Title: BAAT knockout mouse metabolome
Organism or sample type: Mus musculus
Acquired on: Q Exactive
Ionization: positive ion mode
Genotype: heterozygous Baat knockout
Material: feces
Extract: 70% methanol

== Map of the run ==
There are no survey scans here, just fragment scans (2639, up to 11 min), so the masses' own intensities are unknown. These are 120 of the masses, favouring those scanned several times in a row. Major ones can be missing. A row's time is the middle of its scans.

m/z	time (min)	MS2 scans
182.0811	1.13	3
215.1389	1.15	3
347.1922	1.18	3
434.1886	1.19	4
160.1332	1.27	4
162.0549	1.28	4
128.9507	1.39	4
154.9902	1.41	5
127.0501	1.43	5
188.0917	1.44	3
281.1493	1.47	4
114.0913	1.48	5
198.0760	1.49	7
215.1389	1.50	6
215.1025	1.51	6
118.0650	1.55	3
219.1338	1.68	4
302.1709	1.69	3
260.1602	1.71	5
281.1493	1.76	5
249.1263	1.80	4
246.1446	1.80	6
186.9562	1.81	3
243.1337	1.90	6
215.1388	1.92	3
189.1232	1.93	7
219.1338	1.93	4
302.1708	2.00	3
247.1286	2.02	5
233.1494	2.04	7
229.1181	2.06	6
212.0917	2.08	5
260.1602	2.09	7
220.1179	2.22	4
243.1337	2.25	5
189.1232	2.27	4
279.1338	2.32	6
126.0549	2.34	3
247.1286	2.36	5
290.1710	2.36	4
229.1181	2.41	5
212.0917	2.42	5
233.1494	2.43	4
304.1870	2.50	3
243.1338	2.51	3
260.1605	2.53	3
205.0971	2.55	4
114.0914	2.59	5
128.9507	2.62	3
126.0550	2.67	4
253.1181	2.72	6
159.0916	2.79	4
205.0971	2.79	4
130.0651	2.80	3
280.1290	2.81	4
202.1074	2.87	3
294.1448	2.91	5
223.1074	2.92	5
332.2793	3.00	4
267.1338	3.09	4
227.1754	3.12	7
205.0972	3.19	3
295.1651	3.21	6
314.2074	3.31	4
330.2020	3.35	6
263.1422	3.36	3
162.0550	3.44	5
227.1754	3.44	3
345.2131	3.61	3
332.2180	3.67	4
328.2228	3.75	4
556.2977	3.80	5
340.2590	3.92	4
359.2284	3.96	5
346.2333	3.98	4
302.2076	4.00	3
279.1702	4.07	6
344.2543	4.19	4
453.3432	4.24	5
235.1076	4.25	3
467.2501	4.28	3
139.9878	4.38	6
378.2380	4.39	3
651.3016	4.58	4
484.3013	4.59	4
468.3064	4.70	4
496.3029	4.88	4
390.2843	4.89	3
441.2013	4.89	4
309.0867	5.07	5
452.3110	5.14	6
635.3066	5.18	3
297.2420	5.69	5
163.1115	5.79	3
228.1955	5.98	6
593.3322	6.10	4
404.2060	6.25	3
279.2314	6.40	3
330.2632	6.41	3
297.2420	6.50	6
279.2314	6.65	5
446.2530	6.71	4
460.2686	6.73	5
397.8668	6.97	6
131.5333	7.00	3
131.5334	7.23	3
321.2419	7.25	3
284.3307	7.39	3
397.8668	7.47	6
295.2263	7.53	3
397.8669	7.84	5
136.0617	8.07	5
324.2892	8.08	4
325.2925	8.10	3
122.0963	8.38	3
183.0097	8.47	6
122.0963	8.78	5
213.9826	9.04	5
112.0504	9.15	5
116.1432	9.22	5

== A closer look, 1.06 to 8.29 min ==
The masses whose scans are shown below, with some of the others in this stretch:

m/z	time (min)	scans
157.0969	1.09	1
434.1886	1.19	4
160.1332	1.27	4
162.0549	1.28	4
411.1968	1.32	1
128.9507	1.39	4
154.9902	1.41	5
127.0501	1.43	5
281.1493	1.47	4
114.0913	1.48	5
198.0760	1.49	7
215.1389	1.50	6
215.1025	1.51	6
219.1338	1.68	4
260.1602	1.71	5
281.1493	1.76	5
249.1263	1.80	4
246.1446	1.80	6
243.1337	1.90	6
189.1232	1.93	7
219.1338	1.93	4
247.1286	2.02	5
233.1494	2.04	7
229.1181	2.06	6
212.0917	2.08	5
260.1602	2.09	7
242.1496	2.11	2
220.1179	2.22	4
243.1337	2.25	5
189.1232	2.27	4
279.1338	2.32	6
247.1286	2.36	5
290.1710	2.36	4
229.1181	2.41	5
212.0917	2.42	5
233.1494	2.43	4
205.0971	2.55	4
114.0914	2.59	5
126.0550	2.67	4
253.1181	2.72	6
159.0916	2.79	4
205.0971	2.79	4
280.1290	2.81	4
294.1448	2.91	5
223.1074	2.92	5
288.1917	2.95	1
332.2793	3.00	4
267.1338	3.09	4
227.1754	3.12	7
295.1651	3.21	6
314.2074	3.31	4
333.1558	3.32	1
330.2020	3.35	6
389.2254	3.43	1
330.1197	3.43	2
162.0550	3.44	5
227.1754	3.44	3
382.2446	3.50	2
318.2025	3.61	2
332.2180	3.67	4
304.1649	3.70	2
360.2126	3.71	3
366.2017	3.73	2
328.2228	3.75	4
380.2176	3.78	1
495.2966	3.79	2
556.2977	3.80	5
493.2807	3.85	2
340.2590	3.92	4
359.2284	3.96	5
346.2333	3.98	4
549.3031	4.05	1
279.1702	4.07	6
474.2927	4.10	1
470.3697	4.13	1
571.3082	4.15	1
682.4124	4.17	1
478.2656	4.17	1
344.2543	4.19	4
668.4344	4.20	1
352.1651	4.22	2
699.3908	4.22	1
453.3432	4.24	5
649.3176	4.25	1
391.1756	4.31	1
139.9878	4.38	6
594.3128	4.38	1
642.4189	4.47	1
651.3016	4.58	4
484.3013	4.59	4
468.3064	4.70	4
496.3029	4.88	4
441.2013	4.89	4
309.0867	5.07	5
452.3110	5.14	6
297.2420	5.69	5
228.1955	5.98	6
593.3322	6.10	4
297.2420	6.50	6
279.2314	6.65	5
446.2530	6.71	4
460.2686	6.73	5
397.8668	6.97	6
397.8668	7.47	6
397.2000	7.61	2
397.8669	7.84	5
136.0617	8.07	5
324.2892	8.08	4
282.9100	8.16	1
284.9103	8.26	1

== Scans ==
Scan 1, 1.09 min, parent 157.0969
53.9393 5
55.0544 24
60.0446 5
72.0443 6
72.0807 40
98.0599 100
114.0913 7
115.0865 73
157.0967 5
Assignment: Likely formula C7H12N2O2 ([M+H]+, ion C7H13N2O2+).
Fragment ions: 157.0967 = C7H13N2O2+ precursor; 115.0865 = C5H11N2O+; 114.0913 = C6H12NO+; 98.0599 = C5H8NO+; 72.0807 = C4H10N+; 72.0443 = C3H6NO+; 60.0446 = C2H6NO+; 55.0544 = C4H7+

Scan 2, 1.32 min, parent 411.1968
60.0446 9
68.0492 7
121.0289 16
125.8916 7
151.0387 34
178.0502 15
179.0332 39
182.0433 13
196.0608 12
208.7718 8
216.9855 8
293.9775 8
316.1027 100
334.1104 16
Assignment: Likely formula C16H27NO10 ([M+NH4]+, ion C16H31N2O10+). Likely class: Organooxygen compounds.
Fragment ions: 316.1027 = C13H18NO8+; 196.0608 = C9H10NO4+; 179.0332 = C9H7O4+; 178.0502 = C9H8NO3+; 151.0387 = C8H7O3+; 121.0289 = C7H5O2+; 68.0492 = C4H6N+; 60.0446 = C2H6NO+

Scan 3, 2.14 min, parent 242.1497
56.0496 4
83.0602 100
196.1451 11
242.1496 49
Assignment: Likely formula C11H19N3O3 ([M+H]+, ion C11H20N3O3+). Likely class: Carboxylic acids and derivatives.
Fragment ions: 242.1496 = C11H20N3O3+ precursor; 196.1451 = C10H18N3O+; 83.0602 = C4H7N2+; 56.0496 = C3H6N+
Possible structures for C11H19N3O3 [M+H]+ (probability): CC(C)CC(NC(=O)C1CCC(N)=N1)C(=O)O (in silico) 10%; CCC(C)C(NC(=O)C1CCC(N)=N1)C(=O)O (in silico) 9%; none of these 81%

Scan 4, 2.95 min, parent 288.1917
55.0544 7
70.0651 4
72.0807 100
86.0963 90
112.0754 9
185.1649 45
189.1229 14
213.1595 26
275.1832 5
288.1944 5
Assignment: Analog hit: ValylIsoleucine | CCC(C)C(NC(=O)C(N)C(C)C)C(=O)O | [M+H]+ | delta +57.0215 | +C2H3NO. 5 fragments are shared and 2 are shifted. That gives C13H25N3O4 ([M+H]+). The scaffold is a hypothesis.
Fragment ions: 288.1944 = C13H26N3O4+ precursor; 189.1229 = C8H17N2O3+; 185.1649 = C10H21N2O+; 112.0754 = C6H10NO+; 86.0963 = C5H12N+; 72.0807 = C4H10N+; 70.0651 = C4H8N+; 55.0544 = C4H7+

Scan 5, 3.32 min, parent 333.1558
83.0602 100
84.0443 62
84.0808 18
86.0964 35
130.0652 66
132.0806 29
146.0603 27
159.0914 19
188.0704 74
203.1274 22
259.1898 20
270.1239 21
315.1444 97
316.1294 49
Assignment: Tentatively Glutaminyl-tryptophan, NC(=O)CCC(N)C(=O)NC(Cc1c[nH]c2ccccc12)C(=O)O or a related isomer (C16H20N4O4, [M+H]+). Likely class: Carboxylic acids and derivatives.
Fragment ions: 316.1294 = C16H18N3O4+; 315.1444 = C16H19N4O3+; 270.1239 = C15H16N3O2+; 188.0704 = C11H10NO2+; 159.0914 = C10H11N2+; 146.0603 = C9H8NO+; 132.0806 = C9H10N+; 130.0652 = C9H8N+; 86.0964 = C5H12N+; 84.0808 = C5H10N+; 84.0443 = C4H6NO+; 83.0602 = C4H7N2+

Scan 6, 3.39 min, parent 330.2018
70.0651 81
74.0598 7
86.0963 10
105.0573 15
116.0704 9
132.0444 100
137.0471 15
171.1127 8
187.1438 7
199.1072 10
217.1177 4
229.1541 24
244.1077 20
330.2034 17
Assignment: Likely formula C15H27N3O5 ([M+H]+, ion C15H28N3O5+). Likely class: Carboxylic acids and derivatives.
Fragment ions: 330.2034 = C15H28N3O5+ precursor; 229.1541 = C11H21N2O3+; 217.1177 = C9H17N2O4+; 199.1072 = C9H15N2O3+; 187.1438 = C9H19N2O2+; 171.1127 = C8H15N2O2+; 137.0471 = C7H7NO2+•; 132.0444 = C8H6NO+; 116.0704 = C5H10NO2+; 105.0573 = C7H7N+•; 86.0963 = C5H12N+; 74.0598 = C3H8NO+; 70.0651 = C4H8N+
Possible structures for C15H27N3O5 [M+H]+ (probability): Thr-Leu-Pro, CC(C)CC(NC(=O)C(N)C(C)O)C(=O)N1CCCC1C(=O)O 9%; Thr-Ile-Pro, CCC(C)C(NC(=O)C(N)C(C)O)C(=O)N1CCCC1C(=O)O 9%; none of these 82%

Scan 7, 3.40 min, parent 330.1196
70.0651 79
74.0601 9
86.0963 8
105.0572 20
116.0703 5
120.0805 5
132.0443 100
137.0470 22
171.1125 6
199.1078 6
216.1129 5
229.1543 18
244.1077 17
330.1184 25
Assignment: Likely formula C15H15N5O4 ([M+H]+, ion C15H16N5O4+).
Fragment ions: 330.1184 = C15H16N5O4+ precursor; 244.1077 = C13H14N3O2+; 216.1129 = C12H14N3O+; 137.0470 = C7H7NO2+•; 132.0443 = C8H6NO+; 120.0805 = C8H10N+; 116.0703 = C5H10NO2+; 105.0572 = C7H7N+•; 74.0601 = C3H8NO+; 70.0651 = C4H8N+

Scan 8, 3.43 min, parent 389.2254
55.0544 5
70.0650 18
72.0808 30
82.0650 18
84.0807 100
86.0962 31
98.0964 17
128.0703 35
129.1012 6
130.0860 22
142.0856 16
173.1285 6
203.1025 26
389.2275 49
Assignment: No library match. Tentative formulas, best first: C22H33N2O2S+ 0.26. By mass alone: 173.1285 C8H17N2O2+, 142.0856 C7H12NO2+, 130.0860 C6H12NO2+, 128.0703 C6H10NO2+, 98.0964 C6H12N+, 86.0962 C5H12N+, 84.0807 C5H10N+, 82.0650 C5H8N+, 72.0808 C4H10N+, 70.0650 C4H8N+, 55.0544 C4H7+. Possible markers: 86.0962 (leucine or isoleucine immonium), 84.0807 (lysine or pipecolate immonium), 70.0650 (proline immonium).

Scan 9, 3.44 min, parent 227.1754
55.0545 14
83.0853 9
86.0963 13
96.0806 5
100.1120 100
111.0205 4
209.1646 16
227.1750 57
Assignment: Tentative composition C12H23N2O2+.
Fragment ions: 227.1750 = C12H23N2O2+ precursor; 209.1646 = C12H21N2O+; 100.1120 = C6H14N+; 96.0806 = C6H10N+; 86.0963 = C5H12N+; 83.0853 = C6H11+; 55.0545 = C4H7+

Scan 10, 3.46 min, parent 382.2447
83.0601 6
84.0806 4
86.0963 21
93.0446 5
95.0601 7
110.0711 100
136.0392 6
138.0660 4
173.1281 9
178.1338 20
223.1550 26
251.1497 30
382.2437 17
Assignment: Tentatively CCC(C)C(NC(=O)C(NC(=O)C(N)Cc1cnc[nH]1)C(C)CC)C(=O)O or a related isomer (C18H31N5O4, [M+H]+). Likely class: Polypeptides.
Fragment ions: 382.2437 = C18H32N5O4+ precursor; 251.1497 = C12H19N4O2+; 223.1550 = C11H19N4O+; 178.1338 = C10H16N3+; 173.1281 = C8H17N2O2+; 138.0660 = C6H8N3O+; 136.0392 = C7H6NO2+; 110.0711 = C5H8N3+; 95.0601 = C5H7N2+; 93.0446 = C5H5N2+; 86.0963 = C5H12N+; 84.0806 = C5H10N+; 83.0601 = C4H7N2+
Possible structures for C18H31N5O4 [M+H]+ (probability): CCC(C)C(NC(=O)C(NC(=O)C(N)Cc1cnc[nH]1)C(C)CC)C(=O)O 6%; CC(C)CC(NC(=O)C(CC(C)C)NC(=O)C(N)Cc1cnc[nH]1)C(=O)O 5%; CCC(C)C(NC(=O)C(CC(C)C)NC(=O)C(N)Cc1cnc[nH]1)C(=O)O 4%; CCC(C)C(NC(=O)C(N)Cc1cnc[nH]1)C(=O)NC(CC(C)C)C(=O)O 4%; none of these 81%

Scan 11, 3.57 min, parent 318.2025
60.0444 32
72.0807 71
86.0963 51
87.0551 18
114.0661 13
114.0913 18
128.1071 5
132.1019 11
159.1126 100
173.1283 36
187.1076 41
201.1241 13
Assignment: Likely formula C14H27N3O5 ([M+H]+, ion C14H28N3O5+). Likely class: Carboxylic acids and derivatives.
Fragment ions: 187.1076 = C8H15N2O3+; 173.1283 = C8H17N2O2+; 159.1126 = C7H15N2O2+; 132.1019 = C6H14NO2+; 128.1071 = C7H14NO+; 114.0913 = C6H12NO+; 114.0661 = C4H8N3O+; 87.0551 = C3H7N2O+; 86.0963 = C5H12N+; 72.0807 = C4H10N+; 60.0444 = C2H6NO+
Possible structures for C14H27N3O5 [M+H]+ (probability): Ser-Val-Ile, CCC(C)C(NC(=O)C(NC(=O)C(N)CO)C(C)C)C(=O)O 20%; Ser-Val-Leu, CC(C)CC(NC(=O)C(NC(=O)C(N)CO)C(C)C)C(=O)O 15%; Ser-Leu-Val, CC(C)CC(NC(=O)C(N)CO)C(=O)NC(C(=O)O)C(C)C 7%; none of these 58%

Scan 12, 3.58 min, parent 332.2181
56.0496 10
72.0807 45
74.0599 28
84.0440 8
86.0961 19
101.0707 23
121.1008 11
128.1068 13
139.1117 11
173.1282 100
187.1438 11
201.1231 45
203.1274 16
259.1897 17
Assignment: Likely formula C15H29N3O5 ([M+H]+, ion C15H30N3O5+).
Fragment ions: 259.1897 = C14H27O4+; 203.1274 = C10H19O4+; 201.1231 = C9H17N2O3+; 187.1438 = C9H19N2O2+; 173.1282 = C8H17N2O2+; 139.1117 = C9H15O+; 128.1068 = C7H14NO+; 121.1008 = C9H13+; 101.0707 = C4H9N2O+; 86.0961 = C5H12N+; 84.0440 = C4H6NO+; 74.0599 = C3H8NO+; 72.0807 = C4H10N+; 56.0496 = C3H6N+
Possible structures for C15H29N3O5 [M+H]+ (probability): Thr-Val-Leu, CC(C)CC(NC(=O)C(NC(=O)C(N)C(C)O)C(C)C)C(=O)O 20%; Thr-Val-Ile, CCC(C)C(NC(=O)C(NC(=O)C(N)C(C)O)C(C)C)C(=O)O 14%; none of these 66%

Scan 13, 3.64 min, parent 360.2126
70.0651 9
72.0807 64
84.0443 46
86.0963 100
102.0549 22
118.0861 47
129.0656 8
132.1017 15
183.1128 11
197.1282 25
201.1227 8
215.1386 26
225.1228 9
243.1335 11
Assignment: Tentatively Glu-Ile-Val, CCC(C)C(NC(=O)C(N)CCC(=O)O)C(=O)NC(C(=O)O)C(C)C or a related isomer (C16H29N3O6, [M+H]+). Likely class: Polypeptides.
Fragment ions: 243.1335 = C11H19N2O4+; 225.1228 = C11H17N2O3+; 215.1386 = C10H19N2O3+; 201.1227 = C9H17N2O3+; 197.1282 = C10H17N2O2+; 183.1128 = C9H15N2O2+; 132.1017 = C6H14NO2+; 129.0656 = C5H9N2O2+; 118.0861 = C5H12NO2+; 102.0549 = C4H8NO2+; 86.0963 = C5H12N+; 84.0443 = C4H6NO+; 72.0807 = C4H10N+; 70.0651 = C4H8N+
Possible structures for C16H29N3O6 [M+H]+ (probability): Glu-Ile-Val, CCC(C)C(NC(=O)C(N)CCC(=O)O)C(=O)NC(C(=O)O)C(C)C 34%; Glu-Leu-Val, CC(C)CC(NC(=O)C(N)CCC(=O)O)C(=O)NC(C(=O)O)C(C)C 9%; none of these 57%

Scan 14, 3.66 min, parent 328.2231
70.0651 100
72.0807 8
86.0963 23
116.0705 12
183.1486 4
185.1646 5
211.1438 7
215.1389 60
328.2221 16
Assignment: Likely formula C16H29N3O4 ([M+H]+, ion C16H30N3O4+).
Fragment ions: 328.2221 = C16H30N3O4+ precursor; 215.1389 = C10H19N2O3+; 211.1438 = C11H19N2O2+; 185.1646 = C10H21N2O+; 183.1486 = C10H19N2O+; 116.0705 = C5H10NO2+; 86.0963 = C5H12N+; 72.0807 = C4H10N+; 70.0651 = C4H8N+
Possible structures for C16H29N3O4 [M+H]+ (probability): Ile-Pro-Val, CCC(C)C(N)C(=O)N1CCCC1C(=O)NC(C(=O)O)C(C)C 28%; Leu-Pro-Val, CC(C)CC(N)C(=O)N1CCCC1C(=O)NC(C(=O)O)C(C)C 10%; CCC(C)C(NC(=O)C1CCCN1C(=O)C(N)C(C)C)C(=O)O 3%; none of these 59%

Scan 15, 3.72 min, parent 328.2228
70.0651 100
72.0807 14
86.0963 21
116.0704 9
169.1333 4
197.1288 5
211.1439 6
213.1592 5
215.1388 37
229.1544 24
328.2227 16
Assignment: Likely formula C16H29N3O4 ([M+H]+, ion C16H30N3O4+).
Fragment ions: 328.2227 = C16H30N3O4+ precursor; 229.1544 = C11H21N2O3+; 215.1388 = C10H19N2O3+; 213.1592 = C11H21N2O2+; 211.1439 = C11H19N2O2+; 197.1288 = C10H17N2O2+; 169.1333 = C9H17N2O+; 116.0704 = C5H10NO2+; 86.0963 = C5H12N+; 72.0807 = C4H10N+; 70.0651 = C4H8N+
Possible structures for C16H29N3O4 [M+H]+ (probability): Ile-Pro-Val, CCC(C)C(N)C(=O)N1CCCC1C(=O)NC(C(=O)O)C(C)C 28%; Leu-Pro-Val, CC(C)CC(N)C(=O)N1CCCC1C(=O)NC(C(=O)O)C(C)C 10%; CCC(C)C(NC(=O)C1CCCN1C(=O)C(N)C(C)C)C(=O)O 3%; none of these 59%

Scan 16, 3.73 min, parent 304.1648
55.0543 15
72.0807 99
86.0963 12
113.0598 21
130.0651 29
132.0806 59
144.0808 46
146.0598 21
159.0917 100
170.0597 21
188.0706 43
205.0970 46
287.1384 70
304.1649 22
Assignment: Likely tryptophylvaline, CC(C)C(NC(=O)C(N)Cc1c[nH]c2ccccc12)C(=O)O or a close isomer (C16H21N3O3, [M+H]+). Likely class: Carboxylic acids and derivatives.
Fragment ions: 304.1649 = C16H22N3O3+ precursor; 287.1384 = C16H19N2O3+; 205.0970 = C11H13N2O2+; 188.0706 = C11H10NO2+; 170.0597 = C11H8NO+; 159.0917 = C10H11N2+; 146.0598 = C9H8NO+; 144.0808 = C10H10N+; 132.0806 = C9H10N+; 130.0651 = C9H8N+; 113.0598 = C6H9O2+; 86.0963 = C5H12N+; 72.0807 = C4H10N+; 55.0543 = C4H7+

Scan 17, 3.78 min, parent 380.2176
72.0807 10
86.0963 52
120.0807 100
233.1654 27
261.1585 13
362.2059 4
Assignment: Likely formula C19H29N3O5 ([M+H]+, ion C19H30N3O5+). Likely class: Polypeptides.
Fragment ions: 362.2059 = C19H28N3O4+; 261.1585 = C15H21N2O2+; 233.1654 = C14H21N2O+; 120.0807 = C8H10N+; 86.0963 = C5H12N+; 72.0807 = C4H10N+
Possible structures for C19H29N3O5 [M+H]+ (probability): Ile-Phe-Thr, CCC(C)C(N)C(=O)NC(Cc1ccccc1)C(=O)NC(C(=O)O)C(C)O 22%; Leu-Phe-Thr, CC(C)CC(N)C(=O)NC(Cc1ccccc1)C(=O)NC(C(=O)O)C(C)O 19%; none of these 59%

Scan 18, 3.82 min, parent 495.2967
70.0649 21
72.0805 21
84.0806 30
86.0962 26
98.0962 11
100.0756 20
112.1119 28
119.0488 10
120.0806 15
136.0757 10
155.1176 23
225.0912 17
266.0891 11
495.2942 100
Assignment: Likely formula C28H38N4O4 ([M+H]+, ion C28H39N4O4+). A better scan would help confirm this.
Fragment ions: 495.2942 = C28H39N4O4+ precursor; 225.0912 = C15H13O2+; 155.1176 = C8H15N2O+; 136.0757 = C8H10NO+; 120.0806 = C8H10N+; 119.0488 = C8H7O+; 112.1119 = C7H14N+; 100.0756 = C5H10NO+; 98.0962 = C6H12N+; 86.0962 = C5H12N+; 84.0806 = C5H10N+; 72.0805 = C4H10N+; 70.0649 = C4H8N+
Possible structures for C28H38N4O4 [M+H]+ (probability): O=C1CC2NCCCNCCCCN(CCCN1)C(=O)CCc1ccc(O)c(c1)Oc1ccc2cc1 (in silico) 10%; O=C1CC(c2ccc(O)cc2)NCCCNCCCCN(C(=O)C=Cc2ccc(O)cc2)CCCN1 3%; none of these 87%

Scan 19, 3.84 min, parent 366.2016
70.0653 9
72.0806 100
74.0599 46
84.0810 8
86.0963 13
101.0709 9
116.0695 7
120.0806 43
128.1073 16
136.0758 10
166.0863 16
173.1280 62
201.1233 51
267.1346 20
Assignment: Likely formula C18H27N3O5 ([M+H]+, ion C18H28N3O5+). Likely class: Polypeptides.
Fragment ions: 267.1346 = C13H19N2O4+; 201.1233 = C9H17N2O3+; 173.1280 = C8H17N2O2+; 166.0863 = C9H12NO2+; 136.0758 = C8H10NO+; 128.1073 = C7H14NO+; 120.0806 = C8H10N+; 116.0695 = C5H10NO2+; 101.0709 = C4H9N2O+; 86.0963 = C5H12N+; 84.0810 = C5H10N+; 74.0599 = C3H8NO+; 72.0806 = C4H10N+; 70.0653 = C4H8N+
Possible structures for C18H27N3O5 [M+H]+ (probability): Val-Thr-Phe, CC(C)C(N)C(=O)NC(C(=O)NC(Cc1ccccc1)C(=O)O)C(C)O 26%; Thr-Val-Phe, CC(C)C(NC(=O)C(N)C(C)O)C(=O)NC(Cc1ccccc1)C(=O)O 8%; none of these 66%

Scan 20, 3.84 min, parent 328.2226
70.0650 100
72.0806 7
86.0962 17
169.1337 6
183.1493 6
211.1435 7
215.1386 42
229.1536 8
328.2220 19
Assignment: Likely formula C16H29N3O4 ([M+H]+, ion C16H30N3O4+).
Fragment ions: 328.2220 = C16H30N3O4+ precursor; 229.1536 = C11H21N2O3+; 215.1386 = C10H19N2O3+; 211.1435 = C11H19N2O2+; 183.1493 = C10H19N2O+; 169.1337 = C9H17N2O+; 86.0962 = C5H12N+; 72.0806 = C4H10N+; 70.0650 = C4H8N+
Possible structures for C16H29N3O4 [M+H]+ (probability): Ile-Pro-Val, CCC(C)C(N)C(=O)N1CCCC1C(=O)NC(C(=O)O)C(C)C 28%; Leu-Pro-Val, CC(C)CC(N)C(=O)N1CCCC1C(=O)NC(C(=O)O)C(C)C 10%; CCC(C)C(NC(=O)C1CCCN1C(=O)C(N)C(C)C)C(=O)O 3%; none of these 59%

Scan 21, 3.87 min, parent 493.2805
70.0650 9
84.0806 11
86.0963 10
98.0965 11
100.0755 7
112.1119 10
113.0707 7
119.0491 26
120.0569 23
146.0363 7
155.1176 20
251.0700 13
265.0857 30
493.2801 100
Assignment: Likely formula C28H36N4O4 ([M+H]+, ion C28H37N4O4+).
Fragment ions: 493.2801 = C28H37N4O4+ precursor; 265.0857 = C17H13O3+; 251.0700 = C16H11O3+; 155.1176 = C8H15N2O+; 146.0363 = C9H6O2+•; 120.0569 = C8H8O+•; 119.0491 = C8H7O+; 113.0707 = C5H9N2O+; 112.1119 = C7H14N+; 100.0755 = C5H10NO+; 98.0965 = C6H12N+; 86.0963 = C5H12N+; 84.0806 = C5H10N+; 70.0650 = C4H8N+
Possible structures for C28H36N4O4 [M+H]+ (probability): O=C1C2c3cc(ccc3OC2c2ccc(O)cc2)C2CC(O)=NCCCN1CCCCNCCCN2 24%; O=C1CC2NCCCNCCCCN(CCCN1)C(=O)C=Cc1ccc(O)c(c1)Oc1ccc2cc1 20%; O=C1CC2NCCCNCCCCN(CCCN1)C(=O)C1c3c(cccc32)OC1c1ccc(O)cc1 6%; O=C1CC2NCCCCNCCCN(CCCN1)C(=O)C1c3cc2ccc3OC1c1ccc(O)cc1 3%; none of these 47%

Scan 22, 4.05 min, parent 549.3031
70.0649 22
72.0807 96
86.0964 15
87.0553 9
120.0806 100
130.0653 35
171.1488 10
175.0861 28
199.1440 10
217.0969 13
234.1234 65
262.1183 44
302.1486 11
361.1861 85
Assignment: Likely formula C26H40N6O7 ([M+H]+, ion C26H41N6O7+).
Fragment ions: 361.1861 = C18H25N4O4+; 262.1183 = C13H16N3O3+; 234.1234 = C12H16N3O2+; 217.0969 = C12H13N2O2+; 199.1440 = C10H19N2O2+; 175.0861 = C10H11N2O+; 171.1488 = C9H19N2O+; 130.0653 = C9H8N+; 120.0806 = C8H10N+; 87.0553 = C3H7N2O+; 86.0964 = C5H12N+; 72.0807 = C4H10N+; 70.0649 = C4H8N+
Possible structures for C26H40N6O7 [M+H]+ (probability): CC(NC(=O)C(NC(=O)C(NC(=O)C(Cc1ccccc1)NC(=O)C(N)CC(N)=O)C(C)C)C(C)C)C(=O)O (in silico) 20%; CC(C)CC(NC(=O)C(NC(=O)C(Cc1ccccc1)NC(=O)C(N)CC(N)=O)C(C)C)C(=O)NCC(=O)O (in silico) 3%; none of these 77%

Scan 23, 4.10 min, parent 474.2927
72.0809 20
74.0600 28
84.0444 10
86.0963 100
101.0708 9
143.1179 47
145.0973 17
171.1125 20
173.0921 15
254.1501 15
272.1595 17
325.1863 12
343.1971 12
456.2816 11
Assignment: Likely formula C21H39N5O7 ([M+H]+, ion C21H40N5O7+). Likely class: Carboxylic acids and derivatives.
Fragment ions: 456.2816 = C21H38N5O6+; 343.1971 = C15H27N4O5+; 325.1863 = C15H25N4O4+; 272.1595 = C12H22N3O4+; 254.1501 = C12H20N3O3+; 173.0921 = C7H13N2O3+; 171.1125 = C8H15N2O2+; 145.0973 = C6H13N2O2+; 143.1179 = C7H15N2O+; 101.0708 = C4H9N2O+; 86.0963 = C5H12N+; 84.0444 = C4H6NO+; 74.0600 = C3H8NO+; 72.0809 = C4H10N+

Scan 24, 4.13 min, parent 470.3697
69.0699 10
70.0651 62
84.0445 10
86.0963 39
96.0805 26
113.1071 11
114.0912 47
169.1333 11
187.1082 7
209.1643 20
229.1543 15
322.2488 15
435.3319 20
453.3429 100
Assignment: Tentative composition C24H48N5O4+.
Fragment ions: 453.3429 = C24H45N4O4+; 435.3319 = C24H43N4O3+; 322.2488 = C18H32N3O2+; 229.1543 = C11H21N2O3+; 209.1643 = C12H21N2O+; 187.1082 = C8H15N2O3+; 169.1333 = C9H17N2O+; 114.0912 = C6H12NO+; 113.1071 = C6H13N2+; 96.0805 = C6H10N+; 86.0963 = C5H12N+; 84.0445 = C4H6NO+; 70.0651 = C4H8N+; 69.0699 = C5H9+
Possible structures for C24H44N4O4 [M+NH4]+ (probability): O=C1CCCCCNC(=O)CCCCCNC(=O)CCCCCNC(=O)CCCCCN1 33%; none of these 67%

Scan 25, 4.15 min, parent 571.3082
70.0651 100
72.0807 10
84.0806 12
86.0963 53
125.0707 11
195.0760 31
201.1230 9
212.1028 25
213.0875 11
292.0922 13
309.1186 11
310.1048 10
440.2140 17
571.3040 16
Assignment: Tentative composition C25H43N6O9+.
Fragment ions: 571.3040 = C25H43N6O9+ precursor; 440.2140 = C19H30N5O7+; 292.0922 = C13H14N3O5+; 212.1028 = C9H14N3O3+; 201.1230 = C9H17N2O3+; 195.0760 = C9H11N2O3+; 125.0707 = C6H9N2O+; 86.0963 = C5H12N+; 84.0806 = C5H10N+; 72.0807 = C4H10N+; 70.0651 = C4H8N+

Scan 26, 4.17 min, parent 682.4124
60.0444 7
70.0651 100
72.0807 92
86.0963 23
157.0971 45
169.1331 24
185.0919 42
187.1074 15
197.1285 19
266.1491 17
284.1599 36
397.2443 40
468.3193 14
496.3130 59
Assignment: Likely formula C32H55N7O9 ([M+H]+, ion C32H56N7O9+). Likely class: Polypeptides.
Fragment ions: 496.3130 = C24H42N5O6+; 397.2443 = C19H33N4O5+; 284.1599 = C13H22N3O4+; 266.1491 = C13H20N3O3+; 197.1285 = C10H17N2O2+; 187.1074 = C8H15N2O3+; 185.0919 = C8H13N2O3+; 169.1331 = C9H17N2O+; 157.0971 = C7H13N2O2+; 86.0963 = C5H12N+; 72.0807 = C4H10N+; 70.0651 = C4H8N+; 60.0444 = C2H6NO+

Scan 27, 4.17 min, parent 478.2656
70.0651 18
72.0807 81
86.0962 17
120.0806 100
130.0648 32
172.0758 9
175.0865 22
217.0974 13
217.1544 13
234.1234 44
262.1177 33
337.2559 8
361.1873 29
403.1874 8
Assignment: Likely formula C23H35N5O6 ([M+H]+, ion C23H36N5O6+). Likely class: Polypeptides.
Fragment ions: 361.1873 = C18H25N4O4+; 262.1177 = C13H16N3O3+; 234.1234 = C12H16N3O2+; 217.1544 = C10H21N2O3+; 217.0974 = C12H13N2O2+; 175.0865 = C10H11N2O+; 172.0758 = C11H10NO+; 130.0648 = C9H8N+; 120.0806 = C8H10N+; 86.0962 = C5H12N+; 72.0807 = C4H10N+; 70.0651 = C4H8N+
Possible structures for C23H35N5O6 [M+H]+ (probability): CC(C)C(NC(=O)C(NC(=O)C(Cc1ccccc1)NC(=O)C(N)CC(N)=O)C(C)C)C(=O)O (in silico) 22%; none of these 78%

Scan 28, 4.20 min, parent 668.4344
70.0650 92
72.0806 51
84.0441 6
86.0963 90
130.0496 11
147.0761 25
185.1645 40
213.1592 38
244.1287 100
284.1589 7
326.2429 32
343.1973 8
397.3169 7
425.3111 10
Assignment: Likely formula C32H57N7O8 ([M+H]+, ion C32H58N7O8+).
Fragment ions: 397.3169 = C21H41N4O3+; 343.1973 = C15H27N4O5+; 326.2429 = C17H32N3O3+; 244.1287 = C10H18N3O4+; 213.1592 = C11H21N2O2+; 185.1645 = C10H21N2O+; 147.0761 = C5H11N2O3+; 130.0496 = C5H8NO3+; 86.0963 = C5H12N+; 84.0441 = C4H6NO+; 72.0806 = C4H10N+; 70.0650 = C4H8N+

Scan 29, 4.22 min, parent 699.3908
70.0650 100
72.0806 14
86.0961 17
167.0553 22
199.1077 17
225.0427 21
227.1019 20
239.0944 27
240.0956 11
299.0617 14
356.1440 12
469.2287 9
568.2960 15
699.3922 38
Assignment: Likely formula C32H54N6O11 ([M+H]+, ion C32H55N6O11+).
Fragment ions: 699.3922 = C32H55N6O11+ precursor; 568.2960 = C26H42N5O9+; 469.2287 = C21H33N4O8+; 299.0617 = C10H11N4O7+; 239.0944 = C15H13NO2+•; 227.1019 = C10H15N2O4+; 225.0427 = C13H7NO3+•; 199.1077 = C9H15N2O3+; 86.0961 = C5H12N+; 72.0806 = C4H10N+; 70.0650 = C4H8N+

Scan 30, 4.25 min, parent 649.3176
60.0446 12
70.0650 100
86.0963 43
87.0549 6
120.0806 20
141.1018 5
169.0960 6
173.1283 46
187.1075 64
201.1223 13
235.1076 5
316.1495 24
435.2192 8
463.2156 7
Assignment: Likely formula C30H44N6O10 ([M+H]+, ion C30H45N6O10+).
Fragment ions: 435.2192 = C16H31N6O8+; 316.1495 = C13H22N3O6+; 235.1076 = C12H15N2O3+; 201.1223 = C9H17N2O3+; 187.1075 = C8H15N2O3+; 173.1283 = C8H17N2O2+; 141.1018 = C7H13N2O+; 120.0806 = C8H10N+; 87.0549 = C3H7N2O+; 86.0963 = C5H12N+; 70.0650 = C4H8N+; 60.0446 = C2H6NO+
Possible structures for C30H44N6O10 [M+H]+ (probability): CC(C)CC(NC(=O)C(N)CO)C(=O)NC(CC(=O)O)C(=O)NC(Cc1ccccc1)C(=O)N1CCCC1C(=O)NC(C)C(=O)O (in silico) 17%; none of these 83%

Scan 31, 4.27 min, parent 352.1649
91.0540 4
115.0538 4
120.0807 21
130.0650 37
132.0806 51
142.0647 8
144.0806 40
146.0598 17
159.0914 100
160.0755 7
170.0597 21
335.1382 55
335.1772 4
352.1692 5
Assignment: [M+H]+ of Trp-Phe (C20H21N3O3); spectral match. NC(Cc1c[nH]c2ccccc12)C(=O)NC(Cc1ccccc1)C(=O)O. Class: Organic acids and derivatives / Carboxylic acids and derivatives.
Fragment ions: 352.1692 = C20H22N3O3+ precursor; 335.1382 = C20H19N2O3+; 170.0597 = C11H8NO+; 160.0755 = C10H10NO+; 159.0914 = C10H11N2+ tryptophan immonium; 146.0598 = C9H8NO+; 144.0806 = C10H10N+; 142.0647 = C10H8N+; 132.0806 = C9H10N+ (*Cc1c[nH]c2ccccc12); 130.0650 = C9H8N+ indolylmethyl (quinolinium); 120.0807 = C8H10N+ phenylalanine immonium; 91.0540 = C7H7+ benzyl/tropylium

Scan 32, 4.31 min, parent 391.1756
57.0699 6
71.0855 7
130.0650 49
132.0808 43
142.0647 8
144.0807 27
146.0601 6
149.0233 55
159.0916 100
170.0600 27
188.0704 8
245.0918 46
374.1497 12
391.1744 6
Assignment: Putatively H-trp-trp-oh (C22H22N4O3, [M+H]+): NC(Cc1c[nH]c2ccccc12)C(=O)NC(Cc1c[nH]c2ccccc12)C(=O)O.
Fragment ions: 391.1744 = C22H23N4O3+ precursor; 374.1497 = C22H20N3O3+; 245.0918 = C13H13N2O3+; 188.0704 = C11H10NO2+ (*C(Cc1c[nH]c2ccccc12)C(=O)O); 170.0600 = C11H8NO+; 159.0916 = C10H11N2+ tryptophan immonium; 149.0233 = C8H5O3+; 144.0807 = C10H10N+; 132.0808 = C9H10N+ (*Cc1c[nH]c2ccccc12); 130.0650 = C9H8N+ indolylmethyl (quinolinium); 71.0855 = C5H11+; 57.0699 = C4H9+

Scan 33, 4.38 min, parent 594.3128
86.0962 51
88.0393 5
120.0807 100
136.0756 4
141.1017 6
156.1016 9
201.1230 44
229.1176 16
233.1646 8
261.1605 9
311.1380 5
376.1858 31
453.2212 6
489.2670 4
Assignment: Likely formula C28H43N5O9 ([M+H]+, ion C28H44N5O9+).
Fragment ions: 376.1858 = C19H26N3O5+; 311.1380 = C18H19N2O3+; 233.1646 = C14H21N2O+; 229.1176 = C10H17N2O4+; 201.1230 = C9H17N2O3+; 156.1016 = C8H14NO2+; 141.1017 = C7H13N2O+; 136.0756 = C8H10NO+; 120.0807 = C8H10N+; 88.0393 = C3H6NO2+; 86.0962 = C5H12N+

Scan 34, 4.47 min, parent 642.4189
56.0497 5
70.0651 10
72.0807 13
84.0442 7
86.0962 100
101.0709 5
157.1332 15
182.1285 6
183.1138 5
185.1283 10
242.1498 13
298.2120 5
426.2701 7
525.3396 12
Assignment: Likely formula C30H55N7O8 ([M+H]+, ion C30H56N7O8+).
Fragment ions: 525.3396 = C25H45N6O6+; 426.2701 = C20H36N5O5+; 298.2120 = C15H28N3O3+; 242.1498 = C11H20N3O3+; 185.1283 = C9H17N2O2+; 182.1285 = C9H16N3O+; 157.1332 = C8H17N2O+; 101.0709 = C4H9N2O+; 86.0962 = C5H12N+; 84.0442 = C4H6NO+; 72.0807 = C4H10N+; 70.0651 = C4H8N+; 56.0497 = C3H6N+

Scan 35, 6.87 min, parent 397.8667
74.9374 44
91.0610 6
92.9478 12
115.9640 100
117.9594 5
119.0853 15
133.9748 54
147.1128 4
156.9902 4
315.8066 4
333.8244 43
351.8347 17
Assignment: Reads as inorganic or metal-containing ion.

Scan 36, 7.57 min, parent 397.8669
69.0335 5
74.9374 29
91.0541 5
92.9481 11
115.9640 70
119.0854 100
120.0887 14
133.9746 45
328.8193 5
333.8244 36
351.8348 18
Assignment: Reads as inorganic or metal-containing ion.

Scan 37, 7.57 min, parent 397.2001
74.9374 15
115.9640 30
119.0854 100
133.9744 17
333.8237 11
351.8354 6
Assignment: Tentative composition C24H29O5+. This ion alone may not settle the call.
Fragment ions: 119.0854 = C9H11+

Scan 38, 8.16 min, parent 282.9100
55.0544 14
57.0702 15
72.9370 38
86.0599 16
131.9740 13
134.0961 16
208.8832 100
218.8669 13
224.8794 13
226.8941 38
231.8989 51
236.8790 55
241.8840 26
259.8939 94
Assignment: Reads as inorganic or metal-containing ion.

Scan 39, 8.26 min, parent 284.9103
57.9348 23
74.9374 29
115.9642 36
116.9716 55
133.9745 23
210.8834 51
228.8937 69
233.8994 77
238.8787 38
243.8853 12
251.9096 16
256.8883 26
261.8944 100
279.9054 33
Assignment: Reads as inorganic or metal-containing ion.

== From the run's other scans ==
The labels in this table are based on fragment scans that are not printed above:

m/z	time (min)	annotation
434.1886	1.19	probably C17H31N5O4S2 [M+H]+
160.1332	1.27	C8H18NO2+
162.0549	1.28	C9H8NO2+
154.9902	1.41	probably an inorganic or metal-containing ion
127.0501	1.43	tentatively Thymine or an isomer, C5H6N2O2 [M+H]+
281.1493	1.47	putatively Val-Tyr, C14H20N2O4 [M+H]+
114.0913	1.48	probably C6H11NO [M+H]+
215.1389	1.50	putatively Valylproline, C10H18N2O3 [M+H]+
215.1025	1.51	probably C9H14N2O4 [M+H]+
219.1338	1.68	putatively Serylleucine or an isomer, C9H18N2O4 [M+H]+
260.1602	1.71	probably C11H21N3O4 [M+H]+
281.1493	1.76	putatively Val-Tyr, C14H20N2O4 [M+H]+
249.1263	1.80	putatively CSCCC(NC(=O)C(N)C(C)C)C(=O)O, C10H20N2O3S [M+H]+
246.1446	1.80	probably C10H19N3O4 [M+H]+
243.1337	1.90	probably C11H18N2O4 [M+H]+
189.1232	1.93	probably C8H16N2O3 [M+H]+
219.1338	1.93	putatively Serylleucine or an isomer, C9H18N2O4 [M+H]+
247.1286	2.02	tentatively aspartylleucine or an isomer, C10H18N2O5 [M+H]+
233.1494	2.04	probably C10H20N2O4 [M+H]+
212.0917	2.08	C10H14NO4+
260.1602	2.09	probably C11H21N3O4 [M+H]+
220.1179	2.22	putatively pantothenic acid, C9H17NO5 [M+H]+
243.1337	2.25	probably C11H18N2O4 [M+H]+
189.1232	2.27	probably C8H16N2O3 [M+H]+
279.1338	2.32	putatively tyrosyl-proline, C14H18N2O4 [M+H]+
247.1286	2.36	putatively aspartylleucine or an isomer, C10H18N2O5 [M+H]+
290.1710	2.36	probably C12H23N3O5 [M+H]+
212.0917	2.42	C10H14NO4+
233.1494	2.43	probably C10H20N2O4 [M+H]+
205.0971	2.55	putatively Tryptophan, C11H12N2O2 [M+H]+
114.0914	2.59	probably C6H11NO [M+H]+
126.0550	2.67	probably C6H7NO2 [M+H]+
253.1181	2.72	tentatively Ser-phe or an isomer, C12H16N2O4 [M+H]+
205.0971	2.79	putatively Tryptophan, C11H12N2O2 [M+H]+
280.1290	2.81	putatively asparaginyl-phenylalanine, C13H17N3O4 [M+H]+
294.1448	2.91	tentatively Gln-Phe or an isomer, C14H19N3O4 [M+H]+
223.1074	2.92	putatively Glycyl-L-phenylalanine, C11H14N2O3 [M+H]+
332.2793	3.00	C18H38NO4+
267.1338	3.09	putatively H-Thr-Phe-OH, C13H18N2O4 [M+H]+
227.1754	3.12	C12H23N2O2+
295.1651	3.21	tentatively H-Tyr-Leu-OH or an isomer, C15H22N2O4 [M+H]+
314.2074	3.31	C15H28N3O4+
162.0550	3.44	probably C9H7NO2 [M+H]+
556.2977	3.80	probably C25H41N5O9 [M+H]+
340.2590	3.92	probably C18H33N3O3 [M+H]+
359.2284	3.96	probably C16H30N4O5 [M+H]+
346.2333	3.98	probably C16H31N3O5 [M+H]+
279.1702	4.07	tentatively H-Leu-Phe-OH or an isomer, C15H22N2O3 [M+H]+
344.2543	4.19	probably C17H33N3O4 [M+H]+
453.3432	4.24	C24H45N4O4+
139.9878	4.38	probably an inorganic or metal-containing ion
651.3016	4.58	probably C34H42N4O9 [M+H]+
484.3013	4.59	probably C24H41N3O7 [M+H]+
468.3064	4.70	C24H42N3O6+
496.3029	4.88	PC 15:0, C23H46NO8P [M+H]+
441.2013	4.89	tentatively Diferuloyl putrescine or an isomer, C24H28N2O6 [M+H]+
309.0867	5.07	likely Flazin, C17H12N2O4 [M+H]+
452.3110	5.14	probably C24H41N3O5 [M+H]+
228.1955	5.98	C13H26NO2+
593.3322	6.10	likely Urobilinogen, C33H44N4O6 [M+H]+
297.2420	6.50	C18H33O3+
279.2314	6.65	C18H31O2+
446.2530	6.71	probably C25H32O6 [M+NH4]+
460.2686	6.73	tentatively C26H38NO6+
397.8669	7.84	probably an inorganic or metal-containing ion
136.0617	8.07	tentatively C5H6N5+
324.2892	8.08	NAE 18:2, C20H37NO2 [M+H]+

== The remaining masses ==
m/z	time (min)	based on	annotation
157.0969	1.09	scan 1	probably C7H12N2O2 [M+H]+
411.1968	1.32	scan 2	probably C16H27NO10 [M+NH4]+
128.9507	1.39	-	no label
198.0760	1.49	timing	probably [M+H-NH3]+ of the molecule that gives 215.1025 (C9H14N2O4)
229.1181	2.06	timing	probably [M+H-H2O]+ of the molecule that gives 247.1286 (tentatively aspartylleucine or an isomer)
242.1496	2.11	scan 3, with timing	probably [M+H-H2O]+ of the molecule that gives 260.1602 (C11H21N3O4)
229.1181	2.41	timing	probably [M+H-H2O]+ of the molecule that gives 247.1286 (putatively aspartylleucine or an isomer)
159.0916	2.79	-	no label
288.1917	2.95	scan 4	probably C13H25N3O4 [M+H]+
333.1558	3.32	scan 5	tentatively Glutaminyl-tryptophan or an isomer, C16H20N4O4 [M+H]+
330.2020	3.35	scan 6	probably C15H27N3O5 [M+H]+
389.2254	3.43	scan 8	no label
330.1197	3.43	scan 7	probably C15H15N5O4 [M+H]+
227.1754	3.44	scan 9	tentatively C12H23N2O2+
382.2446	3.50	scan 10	tentatively CCC(C)C(NC(=O)C(NC(=O)C(N)Cc1cnc[nH]1)C(C)CC)C(=O)O or an isomer, C18H31N5O4 [M+H]+
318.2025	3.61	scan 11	probably C14H27N3O5 [M+H]+
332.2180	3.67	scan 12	probably C15H29N3O5 [M+H]+
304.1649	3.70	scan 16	likely tryptophylvaline or an isomer, C16H21N3O3 [M+H]+
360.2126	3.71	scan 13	tentatively Glu-Ile-Val or an isomer, C16H29N3O6 [M+H]+
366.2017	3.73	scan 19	probably C18H27N3O5 [M+H]+
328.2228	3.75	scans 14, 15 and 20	probably C16H29N3O4 [M+H]+
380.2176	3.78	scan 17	probably C19H29N3O5 [M+H]+
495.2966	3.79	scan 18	probably C28H38N4O4 [M+H]+
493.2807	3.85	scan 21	probably C28H36N4O4 [M+H]+
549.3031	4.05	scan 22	probably C26H40N6O7 [M+H]+
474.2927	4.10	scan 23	probably C21H39N5O7 [M+H]+
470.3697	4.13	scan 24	tentatively C24H48N5O4+
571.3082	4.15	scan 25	tentatively C25H43N6O9+
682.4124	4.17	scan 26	probably C32H55N7O9 [M+H]+
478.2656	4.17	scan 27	probably C23H35N5O6 [M+H]+
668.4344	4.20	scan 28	probably C32H57N7O8 [M+H]+
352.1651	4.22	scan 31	putatively Trp-Phe, C20H21N3O3 [M+H]+
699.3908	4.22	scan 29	probably C32H54N6O11 [M+H]+
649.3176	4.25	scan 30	probably C30H44N6O10 [M+H]+
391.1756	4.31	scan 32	putatively H-trp-trp-oh, C22H22N4O3 [M+H]+
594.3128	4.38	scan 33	probably C28H43N5O9 [M+H]+
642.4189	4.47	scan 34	probably C30H55N7O8 [M+H]+
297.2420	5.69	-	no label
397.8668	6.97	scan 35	probably an inorganic or metal-containing ion
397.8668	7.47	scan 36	probably an inorganic or metal-containing ion
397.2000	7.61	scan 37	tentatively C24H29O5+
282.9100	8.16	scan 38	probably an inorganic or metal-containing ion
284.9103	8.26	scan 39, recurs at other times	probably an inorganic or metal-containing ion (perhaps background, or a peak's tail)

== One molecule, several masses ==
- At 1.51 min, 2 masses probably come from one molecule, C9H14N2O4: 215.1025 [M+H]+ and 198.0760 [M+H-NH3]+.
- At 2.02 min, 2 masses probably come from one molecule, tentatively aspartylleucine or an isomer (C10H18N2O5): 247.1286 [M+H]+ and 229.1181 [M+H-H2O]+.
- At 2.09 min, 2 masses probably come from one molecule, C11H21N3O4: 260.1602 [M+H]+ and 242.1496 [M+H-H2O]+.
- At 2.36 min, 2 masses probably come from one molecule, putatively aspartylleucine or an isomer (C10H18N2O5): 247.1286 [M+H]+ and 229.1181 [M+H-H2O]+.